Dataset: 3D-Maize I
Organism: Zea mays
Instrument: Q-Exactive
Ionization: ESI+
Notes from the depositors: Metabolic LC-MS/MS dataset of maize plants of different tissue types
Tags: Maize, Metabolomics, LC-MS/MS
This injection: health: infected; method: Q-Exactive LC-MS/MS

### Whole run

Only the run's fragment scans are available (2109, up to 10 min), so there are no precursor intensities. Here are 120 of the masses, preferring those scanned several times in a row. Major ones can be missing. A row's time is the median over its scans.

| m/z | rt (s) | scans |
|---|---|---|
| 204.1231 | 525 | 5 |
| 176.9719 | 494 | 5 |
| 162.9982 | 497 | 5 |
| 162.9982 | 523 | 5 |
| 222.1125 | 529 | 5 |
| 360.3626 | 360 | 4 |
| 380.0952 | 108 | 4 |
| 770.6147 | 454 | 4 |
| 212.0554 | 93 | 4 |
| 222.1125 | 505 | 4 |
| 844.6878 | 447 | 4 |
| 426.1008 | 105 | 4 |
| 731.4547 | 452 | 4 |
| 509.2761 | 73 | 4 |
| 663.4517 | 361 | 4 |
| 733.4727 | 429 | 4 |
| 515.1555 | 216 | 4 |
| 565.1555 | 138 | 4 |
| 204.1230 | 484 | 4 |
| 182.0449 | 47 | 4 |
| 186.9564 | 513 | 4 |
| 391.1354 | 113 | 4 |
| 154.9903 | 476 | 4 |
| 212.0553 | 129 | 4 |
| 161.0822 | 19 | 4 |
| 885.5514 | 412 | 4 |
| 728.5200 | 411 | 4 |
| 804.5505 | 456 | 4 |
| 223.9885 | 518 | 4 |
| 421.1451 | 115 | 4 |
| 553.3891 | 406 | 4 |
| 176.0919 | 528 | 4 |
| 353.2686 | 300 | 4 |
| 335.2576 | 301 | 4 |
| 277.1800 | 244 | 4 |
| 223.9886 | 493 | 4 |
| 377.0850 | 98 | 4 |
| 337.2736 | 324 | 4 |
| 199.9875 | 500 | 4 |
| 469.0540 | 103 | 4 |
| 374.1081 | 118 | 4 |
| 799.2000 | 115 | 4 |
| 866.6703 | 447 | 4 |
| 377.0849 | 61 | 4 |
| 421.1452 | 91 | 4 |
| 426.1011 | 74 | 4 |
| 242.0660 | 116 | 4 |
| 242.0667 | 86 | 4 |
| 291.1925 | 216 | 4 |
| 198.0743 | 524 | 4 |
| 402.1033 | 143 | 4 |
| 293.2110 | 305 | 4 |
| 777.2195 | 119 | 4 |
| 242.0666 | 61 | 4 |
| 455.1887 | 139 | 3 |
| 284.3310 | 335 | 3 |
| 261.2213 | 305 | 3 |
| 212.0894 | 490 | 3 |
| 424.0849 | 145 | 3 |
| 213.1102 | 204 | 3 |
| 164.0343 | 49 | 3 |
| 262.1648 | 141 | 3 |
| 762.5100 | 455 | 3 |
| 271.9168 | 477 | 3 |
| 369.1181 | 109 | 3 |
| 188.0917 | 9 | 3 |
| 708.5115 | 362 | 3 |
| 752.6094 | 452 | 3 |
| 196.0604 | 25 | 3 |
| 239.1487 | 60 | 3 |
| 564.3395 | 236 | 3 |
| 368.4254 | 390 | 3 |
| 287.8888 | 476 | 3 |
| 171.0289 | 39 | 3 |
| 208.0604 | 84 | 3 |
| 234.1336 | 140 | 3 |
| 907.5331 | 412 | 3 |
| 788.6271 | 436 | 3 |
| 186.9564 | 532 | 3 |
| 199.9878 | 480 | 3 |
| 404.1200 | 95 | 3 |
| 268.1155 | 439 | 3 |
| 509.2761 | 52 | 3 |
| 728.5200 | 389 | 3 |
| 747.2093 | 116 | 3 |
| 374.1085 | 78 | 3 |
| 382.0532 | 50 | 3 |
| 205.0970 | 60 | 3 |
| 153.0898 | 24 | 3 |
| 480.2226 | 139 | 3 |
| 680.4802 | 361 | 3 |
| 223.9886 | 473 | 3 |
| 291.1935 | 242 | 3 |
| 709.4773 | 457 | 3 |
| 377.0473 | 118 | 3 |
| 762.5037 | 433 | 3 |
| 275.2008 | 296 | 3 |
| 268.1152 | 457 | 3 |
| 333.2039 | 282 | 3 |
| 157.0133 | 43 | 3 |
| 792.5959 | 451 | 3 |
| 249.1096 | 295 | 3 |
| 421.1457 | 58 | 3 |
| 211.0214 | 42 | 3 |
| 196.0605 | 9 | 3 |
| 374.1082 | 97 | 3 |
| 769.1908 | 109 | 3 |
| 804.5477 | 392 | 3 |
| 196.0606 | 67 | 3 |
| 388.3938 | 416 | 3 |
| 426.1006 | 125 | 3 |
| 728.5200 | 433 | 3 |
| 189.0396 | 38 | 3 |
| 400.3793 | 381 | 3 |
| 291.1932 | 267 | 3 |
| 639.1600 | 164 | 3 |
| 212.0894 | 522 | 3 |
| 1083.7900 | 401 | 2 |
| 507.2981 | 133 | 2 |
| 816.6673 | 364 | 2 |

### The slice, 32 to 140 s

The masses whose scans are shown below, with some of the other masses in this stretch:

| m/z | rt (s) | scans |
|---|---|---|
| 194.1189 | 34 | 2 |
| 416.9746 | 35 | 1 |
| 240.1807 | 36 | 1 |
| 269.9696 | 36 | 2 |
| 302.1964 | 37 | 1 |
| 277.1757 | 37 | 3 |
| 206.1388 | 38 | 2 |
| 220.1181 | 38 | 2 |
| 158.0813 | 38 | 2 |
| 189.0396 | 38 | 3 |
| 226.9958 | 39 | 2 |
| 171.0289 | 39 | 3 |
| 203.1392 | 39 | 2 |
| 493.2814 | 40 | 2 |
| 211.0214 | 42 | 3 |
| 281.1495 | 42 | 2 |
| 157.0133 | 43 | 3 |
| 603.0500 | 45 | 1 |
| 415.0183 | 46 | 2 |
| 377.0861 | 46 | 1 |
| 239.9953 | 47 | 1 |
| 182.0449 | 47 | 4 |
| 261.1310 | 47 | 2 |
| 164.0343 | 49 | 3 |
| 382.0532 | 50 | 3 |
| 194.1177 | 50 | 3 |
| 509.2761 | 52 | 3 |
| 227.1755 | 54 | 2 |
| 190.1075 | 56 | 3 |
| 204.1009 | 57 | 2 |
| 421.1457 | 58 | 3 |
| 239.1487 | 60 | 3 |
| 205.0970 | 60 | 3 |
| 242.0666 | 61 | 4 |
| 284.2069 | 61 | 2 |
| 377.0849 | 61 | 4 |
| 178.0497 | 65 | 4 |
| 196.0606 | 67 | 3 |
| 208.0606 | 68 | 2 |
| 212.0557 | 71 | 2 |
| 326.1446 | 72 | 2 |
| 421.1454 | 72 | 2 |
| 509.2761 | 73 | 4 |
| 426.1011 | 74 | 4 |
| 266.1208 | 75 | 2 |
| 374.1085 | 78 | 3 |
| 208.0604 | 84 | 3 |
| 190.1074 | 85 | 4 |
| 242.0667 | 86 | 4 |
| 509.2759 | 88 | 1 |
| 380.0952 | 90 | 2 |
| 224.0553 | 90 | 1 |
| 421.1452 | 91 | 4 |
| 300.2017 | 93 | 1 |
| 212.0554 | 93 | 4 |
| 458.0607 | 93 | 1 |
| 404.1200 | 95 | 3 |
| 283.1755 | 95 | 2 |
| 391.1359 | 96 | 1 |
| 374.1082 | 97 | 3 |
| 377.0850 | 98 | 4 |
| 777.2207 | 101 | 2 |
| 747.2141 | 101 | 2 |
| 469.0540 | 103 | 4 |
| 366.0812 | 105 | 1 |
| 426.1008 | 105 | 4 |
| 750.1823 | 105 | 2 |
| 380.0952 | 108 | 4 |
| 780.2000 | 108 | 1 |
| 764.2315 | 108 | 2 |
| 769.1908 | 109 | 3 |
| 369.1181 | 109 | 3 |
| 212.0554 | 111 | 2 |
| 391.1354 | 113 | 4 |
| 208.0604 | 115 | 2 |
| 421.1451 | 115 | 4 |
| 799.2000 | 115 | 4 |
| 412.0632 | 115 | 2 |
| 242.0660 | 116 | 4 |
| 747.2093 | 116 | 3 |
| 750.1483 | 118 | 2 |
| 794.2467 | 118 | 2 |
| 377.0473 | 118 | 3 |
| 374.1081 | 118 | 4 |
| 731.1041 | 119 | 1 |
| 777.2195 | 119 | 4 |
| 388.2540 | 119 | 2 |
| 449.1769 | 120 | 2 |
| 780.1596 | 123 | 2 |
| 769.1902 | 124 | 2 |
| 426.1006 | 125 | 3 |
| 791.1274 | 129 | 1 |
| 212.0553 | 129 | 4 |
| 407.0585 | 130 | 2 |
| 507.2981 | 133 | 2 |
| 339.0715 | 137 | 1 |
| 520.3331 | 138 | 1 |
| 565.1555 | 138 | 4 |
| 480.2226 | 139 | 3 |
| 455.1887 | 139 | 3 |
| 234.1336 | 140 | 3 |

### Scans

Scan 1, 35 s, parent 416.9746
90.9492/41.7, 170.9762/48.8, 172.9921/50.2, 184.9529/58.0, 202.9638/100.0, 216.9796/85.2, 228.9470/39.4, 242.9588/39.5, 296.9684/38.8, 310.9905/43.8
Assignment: Likely inorganic or metal-containing ion. Estimated probability 0.80.

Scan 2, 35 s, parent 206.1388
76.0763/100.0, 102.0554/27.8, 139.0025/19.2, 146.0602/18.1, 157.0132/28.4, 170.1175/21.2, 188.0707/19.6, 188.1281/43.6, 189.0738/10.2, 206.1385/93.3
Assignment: [M+H]+ of C9H19NO4; a weak lead is Dexpanthenol, CC(C)(CO)C(O)C(=O)NCCCO or something close to it. Estimated probability 0.68.
Possible structures for C9H19NO4 [M+H]+ (probability): Dexpanthenol, CC(C)(CO)C(O)C(=O)NCCCO: 0.25 | other: 0.75
Peak formulas, by exact mass: 206.1385 = precursor | 188.1281 = C9H18NO3+ (loss of H2O) | 170.1175 = C9H16NO2+ (loss of 2 H2O) | 102.0554 = C4H8NO2+ | 76.0763 = C3H10NO+

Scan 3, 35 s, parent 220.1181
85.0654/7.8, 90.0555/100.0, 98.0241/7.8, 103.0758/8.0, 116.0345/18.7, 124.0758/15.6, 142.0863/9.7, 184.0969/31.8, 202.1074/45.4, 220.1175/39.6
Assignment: Neutral formula C9H17NO5 ([M+H]+); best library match pantothenic acid, SMILES CC(C)(CO)C(O)C(=O)NCCC(=O)O.
Peak formulas, by exact mass: 220.1175 = precursor | 202.1074 = C9H16NO4+ (loss of H2O) | 184.0969 = C9H14NO3+ (loss of 2 H2O) | 142.0863 = C7H12NO2+ (loss of C2H6O3) | 124.0758 = C7H10NO+ | 116.0345 = C4H6NO3+ (*C(=O)NCCC(=O)O) | 103.0758 = C5H11O2+ (*C(O)C(C)(C)CO) | 98.0241 = C4H4NO2+ | 90.0555 = C3H8NO2+ | 85.0654 = C5H9O+

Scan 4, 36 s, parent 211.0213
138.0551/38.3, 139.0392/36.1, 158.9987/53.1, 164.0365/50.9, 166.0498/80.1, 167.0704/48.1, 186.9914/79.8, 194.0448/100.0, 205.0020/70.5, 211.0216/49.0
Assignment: The ion is C7H8NaO6+. Another ion of the same compound would help confirm this. Much of the strong signal is not assigned to this ion.

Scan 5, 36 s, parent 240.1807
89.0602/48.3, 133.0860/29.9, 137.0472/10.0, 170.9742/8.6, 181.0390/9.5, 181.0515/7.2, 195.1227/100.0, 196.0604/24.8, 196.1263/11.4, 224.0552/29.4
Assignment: Tentative composition C10H26NO5+. Estimated probability 0.55.
Peak formulas, by exact mass: 195.1227 = C8H19O5+ (loss of C2H7N) | 89.0602 = C4H9O2+

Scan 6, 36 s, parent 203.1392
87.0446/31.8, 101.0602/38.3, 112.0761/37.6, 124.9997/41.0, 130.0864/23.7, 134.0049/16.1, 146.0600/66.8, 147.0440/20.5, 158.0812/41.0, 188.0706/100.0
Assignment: Neutral losses: C2H7N to 158.0812, C3H9NO2 to 112.0761. Fragments with one fitting formula: 130.0864 C6H12NO2+, 112.0761 C6H10NO+, 101.0602 C5H9O2+, 87.0446 C4H7O2+.

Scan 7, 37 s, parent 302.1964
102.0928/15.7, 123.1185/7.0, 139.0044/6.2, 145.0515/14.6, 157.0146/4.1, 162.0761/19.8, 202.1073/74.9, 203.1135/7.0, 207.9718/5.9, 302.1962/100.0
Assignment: C15H28NO5+; most likely C15H27NO5 as [M+H]+. No structure assigned. This scan alone may not settle the call. Estimated probability 0.78.
Possible structures for C15H27NO5 [M+H]+ (probability): CC1(C)CC(O)CC(C)(C)N1CCOC(=O)CCC(=O)O: 0.42 | other: 0.58
Peak formulas, by exact mass: 302.1962 = precursor | 202.1073 = C9H16NO4+ | 162.0761 = C6H12NO4+

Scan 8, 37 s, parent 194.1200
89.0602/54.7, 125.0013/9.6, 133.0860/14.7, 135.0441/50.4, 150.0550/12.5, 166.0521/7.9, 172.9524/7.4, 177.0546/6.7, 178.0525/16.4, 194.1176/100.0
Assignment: C11H16NO2+; most likely C11H15NO2 as [M+H]+. No structure assigned. Estimated probability 0.86.
Peak formulas, by exact mass: 194.1176 = precursor | 150.0550 = C8H8NO2+ (loss of C3H8) | 135.0441 = C8H7O2+ (loss of C3H9N)

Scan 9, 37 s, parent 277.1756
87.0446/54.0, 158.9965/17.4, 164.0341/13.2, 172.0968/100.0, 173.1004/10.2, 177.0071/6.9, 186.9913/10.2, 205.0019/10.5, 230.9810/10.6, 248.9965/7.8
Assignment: Tentative composition C12H25N2O5+. This scan alone may not settle the call. Estimated probability 0.88.
Peak formulas, by exact mass: 172.0968 = C8H14NO3+ | 87.0446 = C4H7O2+

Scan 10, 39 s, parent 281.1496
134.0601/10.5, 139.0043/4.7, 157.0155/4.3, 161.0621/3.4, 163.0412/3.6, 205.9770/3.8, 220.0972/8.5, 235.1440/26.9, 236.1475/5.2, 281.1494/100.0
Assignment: Tentative composition C14H21N2O4+. This scan alone may not settle the call. Estimated probability 0.79.
Peak formulas, by exact mass: 281.1494 = precursor | 235.1440 = C13H19N2O2+ (loss of CH2O2) | 220.0972 = C12H14NO3+ (loss of C2H7NO) | 134.0601 = C8H8NO+

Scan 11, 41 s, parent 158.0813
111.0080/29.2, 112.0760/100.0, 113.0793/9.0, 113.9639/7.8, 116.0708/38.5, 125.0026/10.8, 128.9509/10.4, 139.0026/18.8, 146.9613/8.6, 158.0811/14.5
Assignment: [M+H]+ of C7H11NO3; a weak lead is N-acetylproline, CC(=O)N1CCCC1C(=O)O or something close to it. Estimated probability 0.52.
Possible structures for C7H11NO3 [M+H]+ (probability): N-acetylproline, CC(=O)N1CCCC1C(=O)O: 0.49 | other: 0.51
Peak formulas, by exact mass: 158.0811 = precursor | 116.0708 = C5H10NO2+ (loss of C2H2O) | 112.0760 = C6H10NO+ (loss of CH2O2)

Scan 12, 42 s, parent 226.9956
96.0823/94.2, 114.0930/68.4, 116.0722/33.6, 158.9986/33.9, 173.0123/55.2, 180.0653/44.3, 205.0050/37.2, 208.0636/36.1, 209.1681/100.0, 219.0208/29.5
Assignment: Tentative composition C7H8KO6+. Another ion of the same compound would help confirm this.

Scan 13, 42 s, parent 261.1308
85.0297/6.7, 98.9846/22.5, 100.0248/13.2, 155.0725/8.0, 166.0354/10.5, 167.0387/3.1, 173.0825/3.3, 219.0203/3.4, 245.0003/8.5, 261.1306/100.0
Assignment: The ion is C10H22NaO6+. Another ion of the same compound would help confirm this.

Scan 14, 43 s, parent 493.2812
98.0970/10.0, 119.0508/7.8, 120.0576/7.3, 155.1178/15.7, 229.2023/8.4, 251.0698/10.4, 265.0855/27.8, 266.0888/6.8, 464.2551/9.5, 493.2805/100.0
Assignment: [M+H]+ of C28H36N4O4; a weak lead is O=C1C2c3cc(ccc3OC2c2ccc(O)cc2)C2CC(O)=NCCCN1CCCCNCCCN2 or something close to it. Estimated probability 0.51.
Possible structures for C28H36N4O4 [M+H]+ (probability): O=C1C2c3cc(ccc3OC2c2ccc(O)cc2)C2CC(O)=NCCCN1CCCCNCCCN2: 0.35 | O=C1CC2NCCCNCCCCN(CCCN1)C(=O)C=Cc1ccc(O)c(c1)Oc1ccc2cc1: 0.12 | O=C1CC2NCCCNCCCCN(CCCN1)C(=O)C1c3c(cccc32)OC1c1ccc(O)cc1: 0.11 | O=C1CC2NCCCCNCCCN(CCCN1)C(=O)C1c3cc2ccc3OC1c1ccc(O)cc1: 0.06 | other: 0.36
Peak formulas, by exact mass: 493.2805 = precursor | 464.2551 = C27H34N3O4+ (loss of CH3N) | 229.2023 = C11H25N4O+ | 155.1178 = C8H15N2O+ | 120.0576 = C8H8O+• | 98.0970 = C6H12N+

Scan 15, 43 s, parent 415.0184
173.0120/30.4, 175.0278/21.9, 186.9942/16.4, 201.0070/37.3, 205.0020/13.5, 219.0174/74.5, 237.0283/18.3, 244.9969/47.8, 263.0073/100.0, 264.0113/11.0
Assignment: Likely metal adduct ion. Estimated probability 0.69.

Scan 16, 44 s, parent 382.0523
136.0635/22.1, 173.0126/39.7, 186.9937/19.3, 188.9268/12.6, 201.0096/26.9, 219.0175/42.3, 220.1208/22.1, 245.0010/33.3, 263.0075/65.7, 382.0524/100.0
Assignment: Not annotated.

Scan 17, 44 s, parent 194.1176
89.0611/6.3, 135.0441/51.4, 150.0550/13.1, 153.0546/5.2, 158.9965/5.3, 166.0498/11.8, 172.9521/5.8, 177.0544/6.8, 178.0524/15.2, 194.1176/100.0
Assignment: The ion is C11H16NO2+. Estimated probability 0.98.
Peak formulas, by exact mass: 194.1176 = precursor | 150.0550 = C8H8NO2+ (loss of C3H8) | 135.0441 = C8H7O2+ (loss of C3H9N)

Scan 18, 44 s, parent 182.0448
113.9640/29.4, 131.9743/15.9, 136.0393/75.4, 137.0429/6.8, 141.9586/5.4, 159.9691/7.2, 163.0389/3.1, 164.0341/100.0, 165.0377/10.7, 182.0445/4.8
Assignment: [M+H]+ of C8H7NO4, probably DIBOA, O=C1C(O)Oc2ccccc2N1O. Estimated probability 0.76.
Possible structures for C8H7NO4 [M+H]+ (probability): DIBOA, O=C1C(O)Oc2ccccc2N1O: 0.76 | O=C1Nc2ccc(O)cc2OC1O: 0.04 | other: 0.20
Peak formulas, by exact mass: 182.0445 = precursor | 164.0341 = C8H6NO3+ (loss of H2O) | 136.0393 = C7H6NO2+ (loss of CH2O2)

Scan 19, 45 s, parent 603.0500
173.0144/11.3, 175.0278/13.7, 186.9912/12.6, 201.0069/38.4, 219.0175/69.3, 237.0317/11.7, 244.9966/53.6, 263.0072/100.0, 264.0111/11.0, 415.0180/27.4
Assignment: Candidate ion formulas, none certain: C27H20N2NaO9S2+, score 0.12.

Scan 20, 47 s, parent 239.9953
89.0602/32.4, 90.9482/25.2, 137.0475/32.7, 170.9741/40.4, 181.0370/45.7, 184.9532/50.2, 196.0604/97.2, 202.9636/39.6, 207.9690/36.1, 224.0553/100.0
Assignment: Likely inorganic or metal-containing ion. This scan alone may not settle the call. Estimated probability 0.78.

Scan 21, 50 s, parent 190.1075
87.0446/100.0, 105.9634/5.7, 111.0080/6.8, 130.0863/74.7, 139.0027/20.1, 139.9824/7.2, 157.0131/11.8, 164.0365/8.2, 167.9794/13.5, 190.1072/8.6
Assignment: The ion is C8H16NO4+. Estimated probability 1.00. Class: Carboxylic acids and derivatives.
Peak formulas, by exact mass: 190.1072 = precursor | 130.0863 = C6H12NO2+ (loss of C2H4O2) | 87.0446 = C4H7O2+

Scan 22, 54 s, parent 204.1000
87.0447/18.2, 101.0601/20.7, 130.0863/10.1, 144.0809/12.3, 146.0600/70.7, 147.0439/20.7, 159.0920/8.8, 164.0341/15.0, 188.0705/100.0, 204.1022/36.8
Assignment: C12H14NO2+; most likely C12H13NO2 as [M+H]+. No structure assigned. Estimated probability 0.76.
Peak formulas, by exact mass: 204.1022 = precursor | 188.0705 = C11H10NO2+ (loss of CH4) | 147.0439 = C9H7O2+ (loss of C3H7N) | 146.0600 = C9H8NO+ (loss of C3H6O) | 144.0809 = C10H10N+ (loss of C2H4O2) | 101.0601 = C5H9O2+ | 87.0447 = C4H7O2+

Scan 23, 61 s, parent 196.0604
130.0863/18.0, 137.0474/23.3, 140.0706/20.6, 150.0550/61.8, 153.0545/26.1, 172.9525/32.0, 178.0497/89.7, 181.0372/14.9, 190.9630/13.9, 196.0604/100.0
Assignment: C9H10NO4+; most likely C9H9NO4 as [M+H]+. No structure assigned. Estimated probability 0.91.
Peak formulas, by exact mass: 196.0604 = precursor | 181.0372 = C8H7NO4+• | 178.0497 = C9H8NO3+ (loss of H2O) | 153.0545 = C8H9O3+ (loss of HNCO) | 150.0550 = C8H8NO2+ (loss of CH2O2) | 140.0706 = C7H10NO2+ (loss of C2O2) | 137.0474 = C7H7NO2+•

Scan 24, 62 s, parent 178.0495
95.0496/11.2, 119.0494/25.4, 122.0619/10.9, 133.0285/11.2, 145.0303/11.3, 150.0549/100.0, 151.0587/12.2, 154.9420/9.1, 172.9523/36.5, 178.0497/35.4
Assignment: The ion is C9H8NO3+. Estimated probability 0.96.
Possible structures (probability): 5-Methoxyisatin, COc1ccc2c(c1)C(=O)C(=O)N2 as [M+H]+: 0.10 | 2-Hydroxy-7-methoxy-2H-1,4-benzoxazin-3(4H)-one, COc1ccc2c(c1)OC(O)C(=O)N2 as [M+H-H2O]+: 0.03 | other: 0.87
Peak formulas, by exact mass: 178.0497 = precursor | 150.0549 = C8H8NO2+ (loss of CO) | 133.0285 = C8H5O2+ (loss of CH3NO) | 119.0494 = C8H7O+ (loss of CHNO2) | 95.0496 = C6H7O+ (loss of C3HNO2)

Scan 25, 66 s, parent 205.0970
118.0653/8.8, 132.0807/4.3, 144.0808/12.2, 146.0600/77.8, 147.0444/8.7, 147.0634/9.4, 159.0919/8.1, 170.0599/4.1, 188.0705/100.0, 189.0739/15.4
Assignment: [M+H]+, C11H12N2O2, NC(Cc1c[nH]c2ccccc12)C(=O)O, Tryptophan [level 2] Ambiguous: O=C(O)CNCc1c[nH]c2ccccc12 fits too.
Peak formulas, by exact mass: 188.0705 = C11H10NO2+ (loss of NH3) | 170.0599 = C11H8NO+ (loss of H2O + NH3) | 159.0919 = C10H11N2+ (loss of CH2O2) | 146.0600 = C9H8NO+ (loss of C2H5NO) | 144.0808 = C10H10N+ (loss of CH3NO2) | 132.0807 = C9H10N+ (loss of C2H3NO2) | 118.0653 = C8H8N+ (loss of C3H5NO2)

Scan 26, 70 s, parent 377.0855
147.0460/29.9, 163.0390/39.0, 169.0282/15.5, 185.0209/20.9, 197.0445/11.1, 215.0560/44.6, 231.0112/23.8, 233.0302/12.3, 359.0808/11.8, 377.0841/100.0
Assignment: [M+Na]+ of C16H18O9; best candidate, uncertain: Chlorogenic Acid, O=C(C=Cc1ccc(O)c(O)c1)OC1CC(O)(C(=O)O)CC(O)C1O. Estimated probability 0.53. Class: Organooxygen compounds.
Possible structures for C16H18O9 [M+Na]+ (probability): Chlorogenic Acid, O=C(C=Cc1ccc(O)c(O)c1)OC1CC(O)(C(=O)O)CC(O)C1O: 0.53 | Cryptochlorogenic acid, O=C(C=Cc1ccc(O)c(O)c1)OC1C(O)CC(O)(C(=O)O)CC1O: 0.13 | 1-Caffeoylquinic acid, O=C(C=Cc1ccc(O)c(O)c1)OC1(C(=O)O)CC(O)C(O)C(O)C1: 0.06 | O=C(C=Cc1ccc(O)c(O)c1)OC1CC(O)C(C(=O)O)C(O)C1O: 0.05 | O=C(C=Cc1cccc(O)c1O)OC1C(O)CC(O)(C(=O)O)CC1O: 0.04 | other: 0.19
Peak formulas, by exact mass: 377.0841 = precursor | 233.0302 = C8H9O8+ | 231.0112 = C6H8NaO8+ | 215.0560 = C9H11O6+ | 197.0445 = C9H9O5+ | 185.0209 = C9H6NaO3+ | 163.0390 = C9H7O3+

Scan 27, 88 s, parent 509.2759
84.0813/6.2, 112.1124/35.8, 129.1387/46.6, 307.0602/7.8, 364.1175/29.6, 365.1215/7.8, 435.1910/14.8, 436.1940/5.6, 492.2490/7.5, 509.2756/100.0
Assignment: C28H37N4O5+; most likely C28H36N4O5 as [M+H]+. No structure assigned. Estimated probability 0.97.
Peak formulas, by exact mass: 509.2756 = precursor | 492.2490 = C28H34N3O5+ (loss of NH3) | 435.1910 = C25H27N2O5+ (loss of C3H10N2) | 307.0602 = C18H11O5+ | 129.1387 = C7H17N2+ | 112.1124 = C7H14N+ | 84.0813 = C5H10N+

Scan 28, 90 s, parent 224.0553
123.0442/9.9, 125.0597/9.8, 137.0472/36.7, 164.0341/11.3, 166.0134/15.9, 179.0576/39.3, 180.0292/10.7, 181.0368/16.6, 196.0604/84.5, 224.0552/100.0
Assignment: The ion is C10H10NO5+. Estimated probability 1.00.
Peak formulas, by exact mass: 224.0552 = precursor | 196.0604 = C9H10NO4+ (loss of CO) | 181.0368 = C8H7NO4+• | 180.0292 = C8H6NO4+ (loss of C2H4O) | 179.0576 = C9H9NO3+• | 166.0134 = C7H4NO4+ (loss of C3H6O) | 164.0341 = C8H6NO3+ (loss of C2H4O2) | 137.0472 = C7H7NO2+• | 125.0597 = C7H9O2+ (loss of C3HNO3) | 123.0442 = C7H7O2+

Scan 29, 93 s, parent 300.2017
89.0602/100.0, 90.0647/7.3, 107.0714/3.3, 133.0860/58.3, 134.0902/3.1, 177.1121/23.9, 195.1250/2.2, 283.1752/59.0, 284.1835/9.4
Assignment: C12H26O7, seen as [M+NH4]+; assigned to Hexaethylene glycol, OCCOCCOCCOCCOCCOCCO. Estimated probability 0.94.
Possible structures for C12H26O7 [M+NH4]+ (probability): Hexaethylene glycol, OCCOCCOCCOCCOCCOCCO: 0.94 | other: 0.06
Peak formulas, by exact mass: 283.1752 = C12H27O7+ (loss of NH3) | 133.0860 = C6H13O3+ (*CCOCCOCCO) | 89.0602 = C4H9O2+ (*CCOCCO)

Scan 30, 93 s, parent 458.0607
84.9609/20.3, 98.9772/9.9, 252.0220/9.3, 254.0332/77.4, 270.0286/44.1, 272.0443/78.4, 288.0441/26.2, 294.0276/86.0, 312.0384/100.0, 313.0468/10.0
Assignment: Candidate ion formulas, none certain: C18H21ClN3O5S2+, score 0.14.

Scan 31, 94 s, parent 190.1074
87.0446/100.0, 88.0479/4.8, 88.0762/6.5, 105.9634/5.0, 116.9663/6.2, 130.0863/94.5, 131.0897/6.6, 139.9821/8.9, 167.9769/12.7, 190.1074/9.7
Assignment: The ion is C8H16NO4+. Estimated probability 1.00.
Peak formulas, by exact mass: 190.1074 = precursor | 130.0863 = C6H12NO2+ (loss of C2H4O2) | 88.0762 = C4H10NO+ | 87.0446 = C4H7O2+

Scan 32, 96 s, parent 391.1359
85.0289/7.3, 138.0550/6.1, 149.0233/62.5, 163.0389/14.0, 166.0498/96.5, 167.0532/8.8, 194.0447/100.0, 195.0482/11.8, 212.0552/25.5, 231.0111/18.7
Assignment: Likely DIMBOA + O-Hex, COc1ccc2c(c1)OC(OC1OC(CO)C(O)C(O)C1O)C(=O)N2O or a close isomer (C15H19NO10, [M+NH4]+). Estimated probability 0.88.
Peak formulas, by exact mass: 231.0111 = C3H7N2O10+ | 212.0552 = C9H10NO5+ | 194.0447 = C9H8NO4+ | 166.0498 = C8H8NO3+ | 163.0389 = C9H7O3+ | 149.0233 = C8H5O3+ | 138.0550 = C7H8NO2+ | 85.0289 = C4H5O2+

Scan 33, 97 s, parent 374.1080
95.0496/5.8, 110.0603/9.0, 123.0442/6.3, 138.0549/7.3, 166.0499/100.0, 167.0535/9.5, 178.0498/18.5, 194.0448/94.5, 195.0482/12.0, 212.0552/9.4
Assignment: Appears at about the same time as scan 32, and the two masses fit one molecule, C15H19NO10, as [M+NH4]+ there and [M+H]+ here. Level 3: C15H19NO10 | [M+H]+ | DIMBOA + O-Hex or isomer | COc1ccc2c(c1)OC(OC1OC(CO)C(O)C(O)C1O)C(=O)N2O.
Peak formulas, by exact mass: 212.0552 = C9H10NO5+ | 194.0448 = C9H8NO4+ | 178.0498 = C9H8NO3+ | 166.0499 = C8H8NO3+ | 138.0549 = C7H8NO2+ | 110.0603 = C6H8NO+ | 95.0496 = C6H7O+

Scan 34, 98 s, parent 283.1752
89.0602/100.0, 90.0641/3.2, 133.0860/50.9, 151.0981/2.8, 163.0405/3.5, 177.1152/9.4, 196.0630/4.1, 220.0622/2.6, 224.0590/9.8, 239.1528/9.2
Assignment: Comes out with scan 29, and together they fit one molecule, C12H26O7, as [M+NH4]+ there and [M+H]+ here. Level 2: Hexaethylene glycol | C12H26O7 | [M+H]+ | OCCOCCOCCOCCOCCOCCO Regioisomers cannot be ruled out by MS2.
Peak formulas, by exact mass: 133.0860 = C6H13O3+ (*CCOCCOCCO) | 89.0602 = C4H9O2+ (*CCOCCO)

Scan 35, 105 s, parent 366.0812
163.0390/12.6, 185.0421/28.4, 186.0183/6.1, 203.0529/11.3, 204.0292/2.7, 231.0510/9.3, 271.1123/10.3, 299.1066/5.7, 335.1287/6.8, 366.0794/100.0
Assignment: Reads as calcium adduct ion (CaC16H22O5S+). Estimated probability 0.51.

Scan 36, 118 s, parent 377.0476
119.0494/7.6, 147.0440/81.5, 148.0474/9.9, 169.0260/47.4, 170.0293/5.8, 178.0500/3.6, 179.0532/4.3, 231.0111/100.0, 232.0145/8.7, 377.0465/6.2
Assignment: [M+Na]+ of C15H14O10; best candidate, uncertain: O=C(O)CC(O)(C(=O)O)C(OC(=O)C=Cc1ccc(O)cc1)C(=O)O. Estimated probability 0.61.
Possible structures for C15H14O10 [M+Na]+ (probability): O=C(O)CC(O)(C(=O)O)C(OC(=O)C=Cc1ccc(O)cc1)C(=O)O: 0.61 | other: 0.39
Peak formulas, by exact mass: 377.0465 = precursor | 231.0111 = C6H8NaO8+ | 169.0260 = C9H6NaO2+ | 147.0440 = C9H7O2+ | 119.0494 = C8H7O+

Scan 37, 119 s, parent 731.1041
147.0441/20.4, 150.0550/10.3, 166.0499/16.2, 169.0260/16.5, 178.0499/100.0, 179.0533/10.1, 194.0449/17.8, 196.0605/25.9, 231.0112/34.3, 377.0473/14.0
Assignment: Comes out with scan 36, and the two masses fit one molecule, C15H14O10, as [M+Na]+ there and [2M+Na]+ here. So this ion is probably C30H28NaO20+.

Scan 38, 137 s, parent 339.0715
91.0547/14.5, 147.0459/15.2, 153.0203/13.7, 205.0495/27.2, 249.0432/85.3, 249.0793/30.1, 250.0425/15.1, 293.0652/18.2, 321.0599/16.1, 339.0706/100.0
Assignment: The ion is C15H15O9+. This scan alone may not settle the call.

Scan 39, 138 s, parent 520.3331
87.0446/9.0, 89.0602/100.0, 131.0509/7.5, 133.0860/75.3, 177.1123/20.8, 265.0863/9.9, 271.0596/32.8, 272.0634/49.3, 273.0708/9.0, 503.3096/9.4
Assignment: [M+NH4]+ of C22H46O12, probably undecaethylene glycol, OCCOCCOCCOCCOCCOCCOCCOCCOCCOCCOCCO. Estimated probability 0.75.
Possible structures for C22H46O12 [M+NH4]+ (probability): undecaethylene glycol, OCCOCCOCCOCCOCCOCCOCCOCCOCCOCCOCCO: 0.75 | other: 0.25
Peak formulas, by exact mass: 177.1123 = C8H17O4+ (*CCOCCOCCOCCO) | 133.0860 = C6H13O3+ (*CCOCCOCCO) | 89.0602 = C4H9O2+ (*CCOCCO) | 87.0446 = C4H7O2+

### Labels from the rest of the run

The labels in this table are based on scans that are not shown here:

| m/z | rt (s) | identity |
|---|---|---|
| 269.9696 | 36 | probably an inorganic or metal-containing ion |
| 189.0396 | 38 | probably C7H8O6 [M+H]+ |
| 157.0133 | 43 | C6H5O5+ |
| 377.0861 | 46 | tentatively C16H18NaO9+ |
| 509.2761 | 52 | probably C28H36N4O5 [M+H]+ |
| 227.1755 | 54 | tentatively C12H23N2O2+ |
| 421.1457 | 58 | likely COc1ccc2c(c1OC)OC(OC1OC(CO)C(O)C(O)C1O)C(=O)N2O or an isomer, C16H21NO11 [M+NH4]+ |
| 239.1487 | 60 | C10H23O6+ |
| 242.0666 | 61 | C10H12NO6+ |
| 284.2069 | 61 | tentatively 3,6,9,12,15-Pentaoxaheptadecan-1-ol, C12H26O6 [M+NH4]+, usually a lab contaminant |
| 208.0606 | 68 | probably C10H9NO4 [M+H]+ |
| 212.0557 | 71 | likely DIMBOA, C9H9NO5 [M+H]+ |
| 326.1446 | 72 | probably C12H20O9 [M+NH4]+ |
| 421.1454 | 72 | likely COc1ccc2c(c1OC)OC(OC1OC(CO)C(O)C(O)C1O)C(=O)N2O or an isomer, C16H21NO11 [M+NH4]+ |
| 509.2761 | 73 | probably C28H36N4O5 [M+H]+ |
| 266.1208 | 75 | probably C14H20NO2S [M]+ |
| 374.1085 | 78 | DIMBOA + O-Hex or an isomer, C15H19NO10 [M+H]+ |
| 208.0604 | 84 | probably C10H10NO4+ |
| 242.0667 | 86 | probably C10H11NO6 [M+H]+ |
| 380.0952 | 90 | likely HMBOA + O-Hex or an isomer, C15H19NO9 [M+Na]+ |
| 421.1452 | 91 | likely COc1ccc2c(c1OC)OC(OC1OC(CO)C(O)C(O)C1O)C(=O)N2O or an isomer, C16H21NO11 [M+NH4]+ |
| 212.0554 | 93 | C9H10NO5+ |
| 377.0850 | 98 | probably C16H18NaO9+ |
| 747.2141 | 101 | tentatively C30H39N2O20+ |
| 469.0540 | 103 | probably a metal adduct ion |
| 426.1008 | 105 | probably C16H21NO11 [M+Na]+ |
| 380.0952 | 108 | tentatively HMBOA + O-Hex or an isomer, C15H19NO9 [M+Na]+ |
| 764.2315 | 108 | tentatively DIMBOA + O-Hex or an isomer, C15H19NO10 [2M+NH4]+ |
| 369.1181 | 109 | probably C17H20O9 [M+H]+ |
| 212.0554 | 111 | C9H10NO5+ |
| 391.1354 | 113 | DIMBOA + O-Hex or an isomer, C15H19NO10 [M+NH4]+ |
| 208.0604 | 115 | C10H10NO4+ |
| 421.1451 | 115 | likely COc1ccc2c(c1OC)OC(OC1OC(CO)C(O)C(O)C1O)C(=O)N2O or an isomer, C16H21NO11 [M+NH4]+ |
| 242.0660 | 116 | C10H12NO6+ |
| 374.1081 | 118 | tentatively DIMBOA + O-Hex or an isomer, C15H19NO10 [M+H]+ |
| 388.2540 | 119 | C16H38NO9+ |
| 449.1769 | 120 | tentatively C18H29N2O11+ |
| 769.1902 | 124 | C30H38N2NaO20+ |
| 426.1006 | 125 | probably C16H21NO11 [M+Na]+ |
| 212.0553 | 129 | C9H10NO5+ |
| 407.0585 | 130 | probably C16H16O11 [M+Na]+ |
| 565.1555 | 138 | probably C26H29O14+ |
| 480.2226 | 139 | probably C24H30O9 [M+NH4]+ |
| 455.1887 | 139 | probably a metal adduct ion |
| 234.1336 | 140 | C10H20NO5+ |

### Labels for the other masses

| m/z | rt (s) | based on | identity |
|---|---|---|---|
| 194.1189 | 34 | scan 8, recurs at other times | probably C11H15NO2 [M+H]+ (perhaps background, or a peak's tail) |
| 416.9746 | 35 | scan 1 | probably an inorganic or metal-containing ion |
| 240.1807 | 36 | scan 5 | tentatively C10H26NO5+ |
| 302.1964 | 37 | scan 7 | probably C15H27NO5 [M+H]+ |
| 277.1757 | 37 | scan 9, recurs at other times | tentatively C12H25N2O5+ (perhaps background, or a peak's tail) |
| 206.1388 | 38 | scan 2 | tentatively Dexpanthenol or an isomer, C9H19NO4 [M+H]+ |
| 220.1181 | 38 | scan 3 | putatively pantothenic acid, C9H17NO5 [M+H]+ |
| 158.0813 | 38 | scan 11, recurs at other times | tentatively N-acetylproline or an isomer, C7H11NO3 [M+H]+ (perhaps background, or a peak's tail) |
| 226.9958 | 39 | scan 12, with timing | probably [M+K]+ of the molecule that gives 189.0396 (C7H8O6) |
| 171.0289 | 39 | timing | probably [M+H-H2O]+ of the molecule that gives 189.0396 (C7H8O6) |
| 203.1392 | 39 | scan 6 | unknown |
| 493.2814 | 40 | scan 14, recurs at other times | tentatively O=C1C2c3cc(ccc3OC2c2ccc(O)cc2)C2CC(O)=NCCCN1CCCCNCCCN2 or an isomer, C28H36N4O4 [M+H]+ (perhaps background, or a peak's tail) |
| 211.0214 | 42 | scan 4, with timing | probably [M+Na]+ of the molecule that gives 189.0396 (C7H8O6) |
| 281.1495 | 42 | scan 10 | tentatively C14H21N2O4+ |
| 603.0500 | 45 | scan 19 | unknown |
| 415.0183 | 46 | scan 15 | probably a metal adduct ion |
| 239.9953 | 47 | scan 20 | probably an inorganic or metal-containing ion |
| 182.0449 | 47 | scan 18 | likely DIBOA, C8H7NO4 [M+H]+ |
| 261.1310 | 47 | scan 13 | probably C10H22NaO6+ |
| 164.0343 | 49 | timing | probably [M+H-H2O]+ of the molecule that gives 182.0449 (likely DIBOA) |
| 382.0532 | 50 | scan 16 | unknown |
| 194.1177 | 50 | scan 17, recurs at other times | C11H16NO2+ (perhaps background, or a peak's tail) |
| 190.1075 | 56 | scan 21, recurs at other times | C8H16NO4+ (perhaps background, or a peak's tail) |
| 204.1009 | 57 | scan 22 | probably C12H13NO2 [M+H]+ |
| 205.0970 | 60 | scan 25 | putatively Tryptophan or an isomer, C11H12N2O2 [M+H]+ |
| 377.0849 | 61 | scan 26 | tentatively Chlorogenic Acid, C16H18O9 [M+Na]+ |
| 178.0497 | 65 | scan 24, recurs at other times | C9H8NO3+ (perhaps background, or a peak's tail) |
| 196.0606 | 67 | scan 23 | probably C9H9NO4 [M+H]+ |
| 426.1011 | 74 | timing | probably [M+Na]+ of the molecule that gives 421.1454 (C16H21NO11) |
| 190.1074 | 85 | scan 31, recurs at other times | C8H16NO4+ (perhaps background, or a peak's tail) |
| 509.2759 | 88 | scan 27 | probably C28H36N4O5 [M+H]+ |
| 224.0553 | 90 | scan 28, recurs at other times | C10H10NO5+ (perhaps background, or a peak's tail) |
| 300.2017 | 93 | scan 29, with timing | probably [M+NH4]+ of the molecule that gives 283.1755 (putatively Hexaethylene glycol), usually a lab contaminant |
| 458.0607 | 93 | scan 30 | unknown |
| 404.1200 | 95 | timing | probably [M+H]+ of the molecule that gives 421.1452 (C16H21NO11) |
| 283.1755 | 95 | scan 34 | putatively Hexaethylene glycol, C12H26O7 [M+H]+, usually a lab contaminant |
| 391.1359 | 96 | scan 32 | likely DIMBOA + O-Hex or an isomer, C15H19NO10 [M+NH4]+ |
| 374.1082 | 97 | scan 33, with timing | probably [M+H]+ of the molecule that gives 391.1359 (likely DIMBOA + O-Hex or an isomer) |
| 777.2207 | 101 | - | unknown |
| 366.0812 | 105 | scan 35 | probably a calcium adduct ion |
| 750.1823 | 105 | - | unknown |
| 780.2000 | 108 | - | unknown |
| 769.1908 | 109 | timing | probably [2M+Na]+ of the molecule that gives 391.1354 (DIMBOA + O-Hex or an isomer) |
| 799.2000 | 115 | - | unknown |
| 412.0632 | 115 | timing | probably [M+K]+ of the molecule that gives 391.1354 (DIMBOA + O-Hex or an isomer) |
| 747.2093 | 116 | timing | probably [2M+H]+ of the molecule that gives 391.1354 (DIMBOA + O-Hex or an isomer) |
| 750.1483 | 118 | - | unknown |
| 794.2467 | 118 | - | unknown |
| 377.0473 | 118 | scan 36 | tentatively O=C(O)CC(O)(C(=O)O)C(OC(=O)C=Cc1ccc(O)cc1)C(=O)O, C15H14O10 [M+Na]+ |
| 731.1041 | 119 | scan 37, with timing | probably [2M+Na]+ of the molecule that gives 377.0473 (C15H14O10) |
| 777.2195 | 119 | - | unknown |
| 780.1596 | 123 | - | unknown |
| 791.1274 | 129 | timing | probably [2M+Na]+ of the molecule that gives 407.0585 (C16H16O11) |
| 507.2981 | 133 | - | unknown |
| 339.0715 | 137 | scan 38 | probably C15H15O9+ |
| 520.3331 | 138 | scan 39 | likely undecaethylene glycol, C22H46O12 [M+NH4]+, usually a lab contaminant |

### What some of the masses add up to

- At 38 s, 4 masses probably come from one molecule, C7H8O6: 189.0396 [M+H]+, 211.0214 [M+Na]+, 226.9958 [M+K]+ and 171.0289 [M+H-H2O]+.
- At 47 s, 2 masses probably come from one molecule, likely DIBOA (C8H7NO4): 182.0449 [M+H]+ and 164.0343 [M+H-H2O]+.
- At 72 s, 2 masses probably come from one molecule, likely COc1ccc2c(c1OC)OC(OC1OC(CO)C(O)C(O)C1O)C(=O)N2O or an isomer (C16H21NO11): 421.1454 [M+NH4]+ and 426.1011 [M+Na]+.
- At 91 s, 2 masses probably come from one molecule, likely COc1ccc2c(c1OC)OC(OC1OC(CO)C(O)C(O)C1O)C(=O)N2O or an isomer (C16H21NO11): 421.1452 [M+NH4]+ and 404.1200 [M+H]+.
- At 95 s, 2 masses probably come from one molecule, putatively Hexaethylene glycol (C12H26O7), usually a lab contaminant: 283.1755 [M+H]+ and 300.2017 [M+NH4]+.
- At 96 s, 2 masses probably come from one molecule, likely DIMBOA + O-Hex or an isomer (C15H19NO10): 391.1359 [M+NH4]+ and 374.1082 [M+H]+.
- At 113 s, 4 masses probably come from one molecule, DIMBOA + O-Hex or an isomer (C15H19NO10): 391.1354 [M+NH4]+, 412.0632 [M+K]+, 747.2093 [2M+H]+ and 769.1908 [2M+Na]+.
- At 118 s, 2 masses probably come from one molecule, tentatively O=C(O)CC(O)(C(=O)O)C(OC(=O)C=Cc1ccc(O)cc1)C(=O)O (C15H14O10): 377.0473 [M+Na]+ and 731.1041 [2M+Na]+.
- At 130 s, 2 masses probably come from one molecule, C16H16O11: 407.0585 [M+Na]+ and 791.1274 [2M+Na]+.